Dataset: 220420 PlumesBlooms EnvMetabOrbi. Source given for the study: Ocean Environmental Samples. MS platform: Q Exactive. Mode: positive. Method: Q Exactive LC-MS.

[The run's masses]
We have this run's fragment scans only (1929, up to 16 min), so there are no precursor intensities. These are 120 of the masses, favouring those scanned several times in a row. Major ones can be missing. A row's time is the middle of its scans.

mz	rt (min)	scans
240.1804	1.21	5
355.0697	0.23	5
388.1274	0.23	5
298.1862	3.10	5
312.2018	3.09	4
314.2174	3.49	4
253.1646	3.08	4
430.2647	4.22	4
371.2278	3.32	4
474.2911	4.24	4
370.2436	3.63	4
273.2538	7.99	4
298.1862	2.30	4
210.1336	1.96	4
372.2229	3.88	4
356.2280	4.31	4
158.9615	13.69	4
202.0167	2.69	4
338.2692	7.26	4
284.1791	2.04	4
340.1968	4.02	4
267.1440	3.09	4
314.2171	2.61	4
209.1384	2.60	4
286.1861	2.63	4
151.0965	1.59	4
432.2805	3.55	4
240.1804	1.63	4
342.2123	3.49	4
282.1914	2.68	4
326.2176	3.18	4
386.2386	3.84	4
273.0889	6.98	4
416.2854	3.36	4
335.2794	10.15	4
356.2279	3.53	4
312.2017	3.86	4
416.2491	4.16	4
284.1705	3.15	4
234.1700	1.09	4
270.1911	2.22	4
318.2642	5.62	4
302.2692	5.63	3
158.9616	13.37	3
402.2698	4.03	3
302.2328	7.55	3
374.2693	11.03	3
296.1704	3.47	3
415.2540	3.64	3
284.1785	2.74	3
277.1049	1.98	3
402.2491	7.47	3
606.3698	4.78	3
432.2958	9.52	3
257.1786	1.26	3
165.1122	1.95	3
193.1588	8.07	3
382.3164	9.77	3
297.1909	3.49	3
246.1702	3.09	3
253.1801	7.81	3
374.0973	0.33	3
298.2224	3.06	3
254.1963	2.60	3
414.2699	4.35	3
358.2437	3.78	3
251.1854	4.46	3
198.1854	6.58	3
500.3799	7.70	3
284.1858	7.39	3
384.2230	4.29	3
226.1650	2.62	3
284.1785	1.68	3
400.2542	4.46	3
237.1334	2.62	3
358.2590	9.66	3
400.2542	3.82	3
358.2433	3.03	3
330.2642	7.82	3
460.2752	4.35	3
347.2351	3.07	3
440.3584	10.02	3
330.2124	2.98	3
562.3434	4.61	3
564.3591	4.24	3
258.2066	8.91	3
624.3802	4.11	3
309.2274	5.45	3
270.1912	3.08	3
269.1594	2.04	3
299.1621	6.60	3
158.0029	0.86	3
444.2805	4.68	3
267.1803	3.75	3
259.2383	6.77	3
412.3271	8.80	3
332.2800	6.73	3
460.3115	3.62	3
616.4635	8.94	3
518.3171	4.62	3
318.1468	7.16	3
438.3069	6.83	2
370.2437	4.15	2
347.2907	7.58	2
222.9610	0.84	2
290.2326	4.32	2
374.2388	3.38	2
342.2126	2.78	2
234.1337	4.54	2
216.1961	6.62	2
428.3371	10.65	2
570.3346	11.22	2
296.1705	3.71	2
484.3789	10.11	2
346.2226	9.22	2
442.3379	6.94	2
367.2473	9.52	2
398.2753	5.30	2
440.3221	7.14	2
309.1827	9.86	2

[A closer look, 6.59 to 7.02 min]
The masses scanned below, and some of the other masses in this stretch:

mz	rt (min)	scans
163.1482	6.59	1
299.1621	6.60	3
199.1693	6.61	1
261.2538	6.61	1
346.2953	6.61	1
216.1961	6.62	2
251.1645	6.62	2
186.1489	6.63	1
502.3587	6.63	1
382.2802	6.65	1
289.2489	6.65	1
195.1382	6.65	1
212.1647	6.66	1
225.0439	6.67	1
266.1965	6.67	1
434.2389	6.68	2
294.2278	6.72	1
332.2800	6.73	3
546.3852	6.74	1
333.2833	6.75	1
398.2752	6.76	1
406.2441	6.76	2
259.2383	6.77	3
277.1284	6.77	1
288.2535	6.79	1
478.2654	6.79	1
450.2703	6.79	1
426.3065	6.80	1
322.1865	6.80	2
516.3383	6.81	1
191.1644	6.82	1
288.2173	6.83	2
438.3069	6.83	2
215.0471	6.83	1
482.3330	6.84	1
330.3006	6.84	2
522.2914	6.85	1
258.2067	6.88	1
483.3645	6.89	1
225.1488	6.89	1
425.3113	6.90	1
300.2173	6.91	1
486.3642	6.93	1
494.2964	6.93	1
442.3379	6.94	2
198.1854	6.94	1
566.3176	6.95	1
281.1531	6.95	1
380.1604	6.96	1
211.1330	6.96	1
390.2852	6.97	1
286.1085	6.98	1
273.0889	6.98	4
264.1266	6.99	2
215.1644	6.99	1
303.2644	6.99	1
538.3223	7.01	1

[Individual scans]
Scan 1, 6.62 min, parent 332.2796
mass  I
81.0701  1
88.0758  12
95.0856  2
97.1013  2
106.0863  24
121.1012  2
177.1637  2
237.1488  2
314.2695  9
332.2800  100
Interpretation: C18H38NO4+; most likely C18H37NO4 as [M+H]+. No structure assigned. (p = 0.97).
Peak assignments: 81.0701 = C6H9+; 88.0758 = C4H10NO+; 95.0856 = C7H11+; 97.1013 = C7H13+; 106.0863 = C4H12NO2+; 121.1012 = C9H13+; 177.1637 = C13H21+; 314.2695 = C18H36NO3+ (loss of H2O); 332.2800 = precursor
Candidates for C18H37NO4 [M+H]+, with the chance of each: O=C(CCCCCCCCCCCCCO)N(CCO)CCO (in silico) (0.07); CCCCCCC(O)CCCCCCC(=O)N(CCO)CCO (in silico) (0.03); not listed (0.90)

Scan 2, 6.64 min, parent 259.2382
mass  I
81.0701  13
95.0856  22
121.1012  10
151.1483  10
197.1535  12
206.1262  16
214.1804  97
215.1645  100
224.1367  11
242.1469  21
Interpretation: Mass differences fit C2H7N to 214.1804. Small ions: 151.1483 C11H19+, 95.0856 C7H11+, 81.0701 C6H9+.

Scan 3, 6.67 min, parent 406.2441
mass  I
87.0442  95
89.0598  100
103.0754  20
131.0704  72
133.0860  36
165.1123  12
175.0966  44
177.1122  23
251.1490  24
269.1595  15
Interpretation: Best ion formula, uncertain: C19H36NO8+. (p = 0.69).
Peak assignments: 87.0442 = C4H7O2+; 89.0598 = C4H9O2+; 103.0754 = C5H11O2+; 131.0704 = C6H11O3+; 165.1123 = C7H17O4+; 175.0966 = C8H15O4+; 177.1122 = C8H17O4+; 251.1490 = C11H23O6+; 269.1595 = C11H25O7+

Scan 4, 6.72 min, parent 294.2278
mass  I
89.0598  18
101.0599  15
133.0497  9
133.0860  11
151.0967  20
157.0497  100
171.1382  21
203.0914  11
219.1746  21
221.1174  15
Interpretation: Small ions: 151.0967 C6H15O4+, 89.0598 C4H9O2+. Possible markers: 89.0598 (polyethylene glycol unit).

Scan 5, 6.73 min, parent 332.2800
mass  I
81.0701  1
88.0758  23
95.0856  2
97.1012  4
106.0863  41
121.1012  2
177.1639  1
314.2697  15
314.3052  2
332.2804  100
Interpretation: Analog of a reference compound (O=C(CCCCCCCCCO)N(CCO)CCO); mass difference +56.0626, +C4H8. That gives C18H37NO4 ([M+H]+). Treat the relationship as a lead only.
Peak assignments: 81.0701 = C6H9+; 88.0758 = C4H10NO+; 95.0856 = C7H11+; 97.1012 = C7H13+; 106.0863 = C4H12NO2+; 314.2697 = C18H36NO3+ (loss of H2O); 332.2804 = precursor

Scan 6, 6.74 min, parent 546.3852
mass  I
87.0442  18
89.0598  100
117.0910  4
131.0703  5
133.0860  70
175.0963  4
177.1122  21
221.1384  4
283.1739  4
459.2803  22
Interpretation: C25H56NO11+; most likely C25H52O11 as [M+NH4]+. No structure assigned. (p = 0.94).
Peak assignments: 87.0442 = C4H7O2+; 89.0598 = C4H9O2+; 131.0703 = C6H11O3+; 177.1122 = C8H17O4+; 459.2803 = C20H43O11+ (loss of C5H13N)
Candidates for C25H52O11 [M+NH4]+, with the chance of each: CC(CO)OCC(C)OCC(C)OCC(C)OCC(C)OCCOCCOCCOCCOCCO (in silico) (0.11); CC(O)COC(C)COC(C)COC(C)COC(C)COCCOCCOCCOCCOCCO (in silico) (0.05); not listed (0.84)

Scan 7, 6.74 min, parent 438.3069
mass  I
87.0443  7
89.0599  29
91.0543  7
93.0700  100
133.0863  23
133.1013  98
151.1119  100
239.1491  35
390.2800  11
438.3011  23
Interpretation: Formula candidates: C21H44NO8+, score 0.65. Top candidate: [M+NH4]+ of C21H40O8. If C21H44NO8+: fragments: 239.1491 C10H23O6+, 151.1119 C10H15O+, 93.0700 C7H9+, 91.0543 C7H7+, 89.0599 C4H9O2+, 87.0443 C4H7O2+.

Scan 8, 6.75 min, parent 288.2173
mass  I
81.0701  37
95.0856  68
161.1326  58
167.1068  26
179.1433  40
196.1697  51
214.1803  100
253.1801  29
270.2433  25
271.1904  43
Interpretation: Ion formula C15H30NO4+; adduct and structure open. (p = 0.99).
Peak assignments: 81.0701 = C6H9+; 95.0856 = C7H11+; 161.1326 = C12H17+; 179.1433 = C12H19O+; 196.1697 = C12H22NO+ (loss of C3H8O3); 214.1803 = C12H24NO2+ (loss of C3H6O2); 253.1801 = C15H25O3+ (loss of H2O + NH3); 271.1904 = C15H27O4+ (loss of NH3)

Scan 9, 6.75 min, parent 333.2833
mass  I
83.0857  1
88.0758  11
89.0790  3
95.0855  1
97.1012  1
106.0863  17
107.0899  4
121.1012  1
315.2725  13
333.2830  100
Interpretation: C18H38NO4+; most likely C18H37NO4 as [M+H]+. No structure assigned. The selected precursor is its M+1 isotope peak. (p = 0.92)

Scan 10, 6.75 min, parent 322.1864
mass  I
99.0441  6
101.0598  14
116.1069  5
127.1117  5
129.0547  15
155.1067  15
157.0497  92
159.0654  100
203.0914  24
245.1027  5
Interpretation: C14H28NO7+; most likely C14H24O7 as [M+NH4]+. No structure assigned. (p = 0.86).
Peak assignments: 99.0441 = C5H7O2+; 101.0598 = C5H9O2+; 127.1117 = C8H15O+; 129.0547 = C6H9O3+; 155.1067 = C9H15O2+; 157.0497 = C7H9O4+; 159.0654 = C7H11O4+; 203.0914 = C9H15O5+; 245.1027 = C11H17O6+

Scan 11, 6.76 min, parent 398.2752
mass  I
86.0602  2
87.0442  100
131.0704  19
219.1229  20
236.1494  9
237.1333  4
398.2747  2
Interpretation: Best ion formula, uncertain: C18H40NO8+. (p = 0.62).
Peak assignments: 87.0442 = C4H7O2+; 131.0704 = C6H11O3+; 236.1494 = C10H22NO5+; 398.2747 = precursor

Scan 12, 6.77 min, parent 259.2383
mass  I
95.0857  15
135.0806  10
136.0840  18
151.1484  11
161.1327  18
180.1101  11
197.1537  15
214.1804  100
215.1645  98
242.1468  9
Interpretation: Mass differences fit C2H7N to 214.1804. Small ions: 151.1484 C11H19+, 95.0857 C7H11+.

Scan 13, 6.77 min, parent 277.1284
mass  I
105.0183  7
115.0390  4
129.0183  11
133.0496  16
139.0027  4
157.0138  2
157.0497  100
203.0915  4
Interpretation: [M+H]+ of Triethyl citrate (C12H20O7); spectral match. C(C(=O)OCC)C(O)(CC(=O)OCC)C(=O)OCC.
Peak assignments: 105.0183 = C3H5O4+; 115.0390 = C5H7O3+; 129.0183 = C5H5O4+; 133.0496 = C5H9O4+; 157.0497 = C7H9O4+; 203.0915 = C9H15O5+ (loss of C3H6O2)

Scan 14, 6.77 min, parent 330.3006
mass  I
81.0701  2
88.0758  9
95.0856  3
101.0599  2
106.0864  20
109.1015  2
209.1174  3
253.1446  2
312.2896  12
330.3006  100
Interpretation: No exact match. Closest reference: Thr-C15:0, CCCCCCCCCCCCCCC(=O)NC(C(=O)O)C(C)O ([M+H]+ 344.2795), shifted by -13.9793 (+H2 -O). Formula C19H39NO3, [M+H]+. The formula is firmer than the structure.
Peak assignments: 81.0701 = C6H9+; 88.0758 = C4H10NO+; 95.0856 = C7H11+; 106.0864 = C4H12NO2+; 109.1015 = C8H13+; 312.2896 = C19H38NO2+ (loss of H2O); 330.3006 = precursor

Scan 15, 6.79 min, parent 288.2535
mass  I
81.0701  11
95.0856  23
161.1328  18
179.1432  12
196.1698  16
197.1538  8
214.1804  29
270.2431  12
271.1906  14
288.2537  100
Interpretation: C16H34NO3+; most likely C16H33NO3 as [M+H]+. No structure assigned. (p = 0.84).
Peak assignments: 81.0701 = C6H9+; 95.0856 = C7H11+; 214.1804 = C12H24NO2+ (loss of C4H10O); 270.2431 = C16H32NO2+ (loss of H2O); 288.2537 = precursor

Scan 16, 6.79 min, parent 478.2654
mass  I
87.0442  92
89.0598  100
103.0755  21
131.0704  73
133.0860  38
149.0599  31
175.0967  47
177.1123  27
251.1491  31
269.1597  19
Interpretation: Formula candidates: C22H40NO10+, score 0.82. Top candidate: [M+NH4]+ of C22H36O10. If C22H40NO10+: fragment formulas: 269.1597 C11H25O7+, 251.1491 C11H23O6+, 177.1123 C8H17O4+, 175.0967 C8H15O4+, 149.0599 C9H9O2+, 131.0704 C6H11O3+, 103.0755 C5H11O2+, 89.0598 C4H9O2+, 87.0442 C4H7O2+.

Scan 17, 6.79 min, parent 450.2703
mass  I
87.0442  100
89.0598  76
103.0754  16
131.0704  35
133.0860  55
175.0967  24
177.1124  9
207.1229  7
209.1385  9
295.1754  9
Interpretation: Best ion formula, uncertain: C21H40NO9+. (p = 0.78).
Peak assignments: 87.0442 = C4H7O2+; 89.0598 = C4H9O2+; 103.0754 = C5H11O2+; 131.0704 = C6H11O3+; 175.0967 = C8H15O4+; 177.1124 = C8H17O4+; 207.1229 = C9H19O5+; 209.1385 = C9H21O5+; 295.1754 = C13H27O7+

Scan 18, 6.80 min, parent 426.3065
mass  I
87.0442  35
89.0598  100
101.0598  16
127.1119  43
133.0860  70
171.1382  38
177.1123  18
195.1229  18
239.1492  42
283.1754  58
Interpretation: Best ion formula, uncertain: C20H44NO8+. (p = 0.56).
Peak assignments: 87.0442 = C4H7O2+; 89.0598 = C4H9O2+; 101.0598 = C5H9O2+; 127.1119 = C8H15O+; 171.1382 = C10H19O2+; 177.1123 = C8H17O4+; 195.1229 = C8H19O5+; 239.1492 = C10H23O6+; 283.1754 = C12H27O7+

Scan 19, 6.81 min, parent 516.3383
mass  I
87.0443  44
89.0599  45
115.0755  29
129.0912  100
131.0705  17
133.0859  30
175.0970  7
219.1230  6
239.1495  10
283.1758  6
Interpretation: C23H50NO11+; most likely C23H46O11 as [M+NH4]+. No structure assigned. (p = 0.92).
Peak assignments: 87.0443 = C4H7O2+; 89.0599 = C4H9O2+; 115.0755 = C6H11O2+; 129.0912 = C7H13O2+; 131.0705 = C6H11O3+; 175.0970 = C8H15O4+; 219.1230 = C10H19O5+; 239.1495 = C10H23O6+; 283.1758 = C12H27O7+

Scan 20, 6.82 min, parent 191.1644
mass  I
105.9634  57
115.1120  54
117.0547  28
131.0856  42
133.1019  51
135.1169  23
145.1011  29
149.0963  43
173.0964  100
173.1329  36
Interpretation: Best ion formula, uncertain: C10H23O3+.

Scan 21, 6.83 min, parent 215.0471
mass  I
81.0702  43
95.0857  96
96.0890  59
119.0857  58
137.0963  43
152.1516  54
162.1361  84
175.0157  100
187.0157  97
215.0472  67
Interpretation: Best ion formula, uncertain: C9H12O4P+. The call may need more than this one scan.

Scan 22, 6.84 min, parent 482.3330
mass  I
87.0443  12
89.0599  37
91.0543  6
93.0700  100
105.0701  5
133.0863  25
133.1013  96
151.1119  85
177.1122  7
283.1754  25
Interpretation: Best ion formula, uncertain: C23H48NO9+. The call may need more than this one scan. (p = 0.52).
Peak assignments: 87.0443 = C4H7O2+; 89.0599 = C4H9O2+; 91.0543 = C7H7+; 93.0700 = C7H9+; 105.0701 = C8H9+; 151.1119 = C10H15O+; 177.1122 = C8H17O4+; 283.1754 = C12H27O7+

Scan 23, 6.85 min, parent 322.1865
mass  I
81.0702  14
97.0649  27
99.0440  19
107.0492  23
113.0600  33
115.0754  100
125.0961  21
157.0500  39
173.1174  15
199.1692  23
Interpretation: C14H28NO7+; most likely C14H24O7 as [M+NH4]+. No structure assigned. A better scan would help confirm this. (p = 0.83).
Peak assignments: 81.0702 = C6H9+; 97.0649 = C6H9O+; 99.0440 = C5H7O2+; 107.0492 = C7H7O+; 113.0600 = C6H9O2+; 115.0754 = C6H11O2+; 125.0961 = C8H13O+; 157.0500 = C7H9O4+; 173.1174 = C9H17O3+; 199.1692 = C12H23O2+

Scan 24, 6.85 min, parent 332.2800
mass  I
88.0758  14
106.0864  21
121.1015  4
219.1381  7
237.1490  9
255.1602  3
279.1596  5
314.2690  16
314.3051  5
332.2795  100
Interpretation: Best ion formula, uncertain: C18H38NO4+. (p = 0.89).
Peak assignments: 88.0758 = C4H10NO+; 106.0864 = C4H12NO2+; 121.1015 = C9H13+; 314.2690 = C18H36NO3+ (loss of H2O); 332.2795 = precursor

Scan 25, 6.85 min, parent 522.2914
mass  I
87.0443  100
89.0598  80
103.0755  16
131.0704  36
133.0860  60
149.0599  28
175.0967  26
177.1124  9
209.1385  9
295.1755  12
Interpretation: Best ion formula, uncertain: C24H44NO11+. (p = 0.69).
Peak assignments: 87.0443 = C4H7O2+; 89.0598 = C4H9O2+; 103.0755 = C5H11O2+; 131.0704 = C6H11O3+; 149.0599 = C9H9O2+; 175.0967 = C8H15O4+; 177.1124 = C8H17O4+; 209.1385 = C9H21O5+; 295.1755 = C13H27O7+

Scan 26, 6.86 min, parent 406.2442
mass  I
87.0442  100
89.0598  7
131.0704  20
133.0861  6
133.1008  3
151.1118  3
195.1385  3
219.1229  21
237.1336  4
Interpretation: Best ion formula, uncertain: C19H36NO8+. (p = 0.81).
Peak assignments: 87.0442 = C4H7O2+; 89.0598 = C4H9O2+; 131.0704 = C6H11O3+; 219.1229 = C10H19O5+; 237.1336 = C10H21O6+

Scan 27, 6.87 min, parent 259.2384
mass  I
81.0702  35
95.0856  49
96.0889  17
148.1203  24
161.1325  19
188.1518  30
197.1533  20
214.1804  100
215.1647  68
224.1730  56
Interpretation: Mass differences fit C2H7N to 214.1804. Small ions: 95.0856 C7H11+, 81.0702 C6H9+.

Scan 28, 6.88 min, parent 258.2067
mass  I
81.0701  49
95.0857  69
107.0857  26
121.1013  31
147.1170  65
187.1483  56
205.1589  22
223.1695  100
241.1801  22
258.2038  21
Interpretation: C14H28NO3+; most likely C14H24O3 as [M+NH4]+. No structure assigned. (p = 0.97).
Peak assignments: 81.0701 = C6H9+; 95.0857 = C7H11+; 107.0857 = C8H11+; 121.1013 = C9H13+; 147.1170 = C11H15+; 187.1483 = C14H19+; 205.1589 = C14H21O+ (loss of 2 H2O + NH3); 223.1695 = C14H23O2+ (loss of H2O + NH3); 241.1801 = C14H25O3+ (loss of NH3); 258.2038 = precursor

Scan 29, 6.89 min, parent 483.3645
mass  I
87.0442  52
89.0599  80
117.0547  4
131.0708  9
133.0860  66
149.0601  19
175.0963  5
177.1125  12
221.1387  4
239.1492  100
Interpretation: Ion formula C23H51N2O8+; adduct and structure open. This ion alone may not settle the call. (p = 0.94).
Peak assignments: 87.0442 = C4H7O2+; 89.0599 = C4H9O2+; 131.0708 = C6H11O3+; 149.0601 = C9H9O2+; 175.0963 = C8H15O4+; 177.1125 = C8H17O4+; 239.1492 = C10H23O6+

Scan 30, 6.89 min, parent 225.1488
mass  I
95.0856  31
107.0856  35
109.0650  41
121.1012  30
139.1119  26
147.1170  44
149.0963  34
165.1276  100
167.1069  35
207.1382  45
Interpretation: Ion formula C13H21O3+; adduct and structure open. (p = 1.00).
Peak assignments: 95.0856 = C7H11+; 107.0856 = C8H11+; 109.0650 = C7H9O+; 121.1012 = C9H13+; 139.1119 = C9H15O+ (loss of C4H6O2); 147.1170 = C11H15+ (loss of C2H6O3); 149.0963 = C10H13O+ (loss of C3H8O2); 165.1276 = C11H17O+ (loss of C2H4O2); 167.1069 = C10H15O2+ (loss of C3H6O); 207.1382 = C13H19O2+ (loss of H2O)

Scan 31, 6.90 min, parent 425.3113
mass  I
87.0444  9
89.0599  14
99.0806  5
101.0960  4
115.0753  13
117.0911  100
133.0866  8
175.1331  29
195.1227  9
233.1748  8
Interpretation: Tentatively PPG (7), CC(O)COC(C)COC(C)COC(C)COC(C)COC(C)COC(C)CO (C21H44O8, [M+H]+). (p = 0.66).
Peak assignments: 87.0444 = C4H7O2+; 89.0599 = C4H9O2+; 99.0806 = C6H11O+; 115.0753 = C6H11O2+; 117.0911 = C6H13O2+; 175.1331 = C9H19O3+; 195.1227 = C8H19O5+; 233.1748 = C12H25O4+
Candidates for C21H44O8 [M+H]+, with the chance of each: PPG (7), CC(O)COC(C)COC(C)COC(C)COC(C)COC(C)COC(C)CO (0.66); CC(O)COCC(C)OCC(C)OCC(C)OCC(C)OCC(C)OCC(C)O (0.07); OCCCOCCCOCCCOCCCOCCCOCCCOCCCO (0.06); not listed (0.21)

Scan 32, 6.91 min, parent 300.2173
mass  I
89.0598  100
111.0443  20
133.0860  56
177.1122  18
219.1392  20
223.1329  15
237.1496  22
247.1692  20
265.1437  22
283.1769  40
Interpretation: Best ion formula, uncertain: C16H30NO4+. (p = 0.74).
Peak assignments: 111.0443 = C6H7O2+; 223.1329 = C13H19O3+; 237.1496 = C14H21O3+; 247.1692 = C16H23O2+ (loss of 2 H2O + NH3)

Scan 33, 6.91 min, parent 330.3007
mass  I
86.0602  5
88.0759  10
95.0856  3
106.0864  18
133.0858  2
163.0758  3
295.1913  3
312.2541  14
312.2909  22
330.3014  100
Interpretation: Ion formula C19H40NO3+; adduct and structure open. (p = 1.00).
Peak assignments: 95.0856 = C7H11+; 312.2909 = C19H38NO2+ (loss of H2O); 330.3014 = precursor

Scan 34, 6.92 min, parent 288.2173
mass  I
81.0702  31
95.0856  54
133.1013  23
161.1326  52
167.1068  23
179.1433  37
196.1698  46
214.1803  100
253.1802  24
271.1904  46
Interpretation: Ion formula C15H30NO4+; adduct and structure open. (p = 0.99).
Peak assignments: 81.0702 = C6H9+; 95.0856 = C7H11+; 161.1326 = C12H17+; 179.1433 = C12H19O+; 196.1698 = C12H22NO+ (loss of C3H8O3); 214.1803 = C12H24NO2+ (loss of C3H6O2); 253.1802 = C15H25O3+ (loss of H2O + NH3); 271.1904 = C15H27O4+ (loss of NH3)

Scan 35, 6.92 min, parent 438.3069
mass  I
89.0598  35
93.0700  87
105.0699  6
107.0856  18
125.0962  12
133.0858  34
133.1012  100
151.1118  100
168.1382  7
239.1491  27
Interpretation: Best ion formula, uncertain: C21H44NO8+. This ion alone may not settle the call. (p = 0.68).
Peak assignments: 89.0598 = C4H9O2+; 93.0700 = C7H9+; 105.0699 = C8H9+; 107.0856 = C8H11+; 125.0962 = C8H13O+; 151.1118 = C10H15O+; 168.1382 = C10H18NO+; 239.1491 = C10H23O6+

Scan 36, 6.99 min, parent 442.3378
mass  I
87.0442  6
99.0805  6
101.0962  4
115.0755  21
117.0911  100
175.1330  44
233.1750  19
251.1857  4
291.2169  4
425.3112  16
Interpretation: Comes out with scan 31, and the two masses fit one molecule, C21H44O8, as [M+H]+ there and [M+NH4]+ here. [M+NH4]+ of C21H44O8, probably PPG (7), CC(O)COC(C)COC(C)COC(C)COC(C)COC(C)COC(C)CO. (p = 0.76).
Peak assignments: 87.0442 = C4H7O2+; 99.0805 = C6H11O+; 101.0962 = C6H13O+; 115.0755 = C6H11O2+; 117.0911 = C6H13O2+; 175.1330 = C9H19O3+; 233.1750 = C12H25O4+; 251.1857 = C12H27O5+; 425.3112 = C21H45O8+ (loss of NH3)
Candidates for C21H44O8 [M+NH4]+, with the chance of each: PPG (7), CC(O)COC(C)COC(C)COC(C)COC(C)COC(C)COC(C)CO (0.76); CC(O)COCC(C)OCC(C)OCC(C)OCC(C)OCC(C)OCC(C)O (0.04); not listed (0.20)

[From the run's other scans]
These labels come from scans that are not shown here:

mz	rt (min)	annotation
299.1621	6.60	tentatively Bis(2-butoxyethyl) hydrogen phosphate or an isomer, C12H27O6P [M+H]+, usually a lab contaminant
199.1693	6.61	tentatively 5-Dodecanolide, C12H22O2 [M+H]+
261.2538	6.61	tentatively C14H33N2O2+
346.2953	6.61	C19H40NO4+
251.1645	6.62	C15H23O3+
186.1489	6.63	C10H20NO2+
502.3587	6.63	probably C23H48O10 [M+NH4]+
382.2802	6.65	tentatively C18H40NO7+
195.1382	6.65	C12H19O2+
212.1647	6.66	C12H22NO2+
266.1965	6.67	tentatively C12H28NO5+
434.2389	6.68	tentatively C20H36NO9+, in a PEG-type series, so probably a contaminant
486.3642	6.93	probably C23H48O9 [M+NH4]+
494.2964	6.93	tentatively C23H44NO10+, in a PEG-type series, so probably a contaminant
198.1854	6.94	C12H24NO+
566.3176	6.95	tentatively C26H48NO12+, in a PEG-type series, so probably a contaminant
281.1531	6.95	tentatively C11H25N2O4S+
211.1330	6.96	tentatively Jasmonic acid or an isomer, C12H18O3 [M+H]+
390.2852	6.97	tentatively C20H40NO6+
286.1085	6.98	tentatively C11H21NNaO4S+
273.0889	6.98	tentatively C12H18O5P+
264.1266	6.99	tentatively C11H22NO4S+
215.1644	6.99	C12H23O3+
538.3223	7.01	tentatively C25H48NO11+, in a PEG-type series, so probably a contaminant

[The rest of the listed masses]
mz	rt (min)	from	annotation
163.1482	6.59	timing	probably [M+H-2H2O]+ of the molecule that gives 199.1693 (tentatively 5-Dodecanolide)
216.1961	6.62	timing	probably [M+NH4]+ of the molecule that gives 199.1693 (tentatively 5-Dodecanolide)
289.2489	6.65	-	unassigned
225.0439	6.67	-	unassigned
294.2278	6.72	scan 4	unassigned
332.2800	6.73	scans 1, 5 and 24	probably C18H37NO4 [M+H]+
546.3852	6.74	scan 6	probably C25H52O11 [M+NH4]+
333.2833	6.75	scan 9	perhaps an isotope peak of C18H38NO4+
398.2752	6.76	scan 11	tentatively C18H40NO8+
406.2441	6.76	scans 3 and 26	tentatively C19H36NO8+, in a PEG-type series, so probably a contaminant
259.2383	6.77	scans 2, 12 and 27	unassigned
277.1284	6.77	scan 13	putatively Triethyl citrate, C12H20O7 [M+H]+, usually a lab contaminant
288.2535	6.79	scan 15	probably C16H33NO3 [M+H]+
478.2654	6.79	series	likely an ethoxylated polymer, in a series 44.026 Da apart in neutral mass
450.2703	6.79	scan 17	tentatively C21H40NO9+, in a PEG-type series, so probably a contaminant
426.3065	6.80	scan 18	tentatively C20H44NO8+
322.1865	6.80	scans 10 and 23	probably C14H24O7 [M+NH4]+
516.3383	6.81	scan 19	probably C23H46O11 [M+NH4]+
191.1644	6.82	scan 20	tentatively C10H23O3+
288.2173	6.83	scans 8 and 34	C15H30NO4+
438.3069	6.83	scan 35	tentatively C21H44NO8+
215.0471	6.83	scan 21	tentatively C9H12O4P+
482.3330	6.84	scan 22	tentatively C23H48NO9+
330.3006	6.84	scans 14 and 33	probably C19H39NO3 [M+H]+
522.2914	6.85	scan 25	tentatively C24H44NO11+, in a PEG-type series, so probably a contaminant
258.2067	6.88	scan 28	probably C14H24O3 [M+NH4]+
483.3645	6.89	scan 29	probably C23H51N2O8+
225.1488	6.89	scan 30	C13H21O3+
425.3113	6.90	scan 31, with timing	probably [M+H]+ of the molecule that gives 442.3379 (likely PPG (7)), usually a lab contaminant
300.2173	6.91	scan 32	tentatively C16H30NO4+
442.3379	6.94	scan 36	likely PPG (7), C21H44O8 [M+NH4]+, usually a lab contaminant
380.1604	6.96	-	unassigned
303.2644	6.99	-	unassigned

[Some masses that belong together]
- At 6.61 min, 3 masses probably come from one molecule, tentatively 5-Dodecanolide (C12H22O2): 199.1693 [M+H]+, 216.1961 [M+NH4]+ and 163.1482 [M+H-2H2O]+.
- At 6.94 min, 2 masses probably come from one molecule, likely PPG (7) (C21H44O8), usually a lab contaminant: 442.3379 [M+NH4]+ and 425.3113 [M+H]+.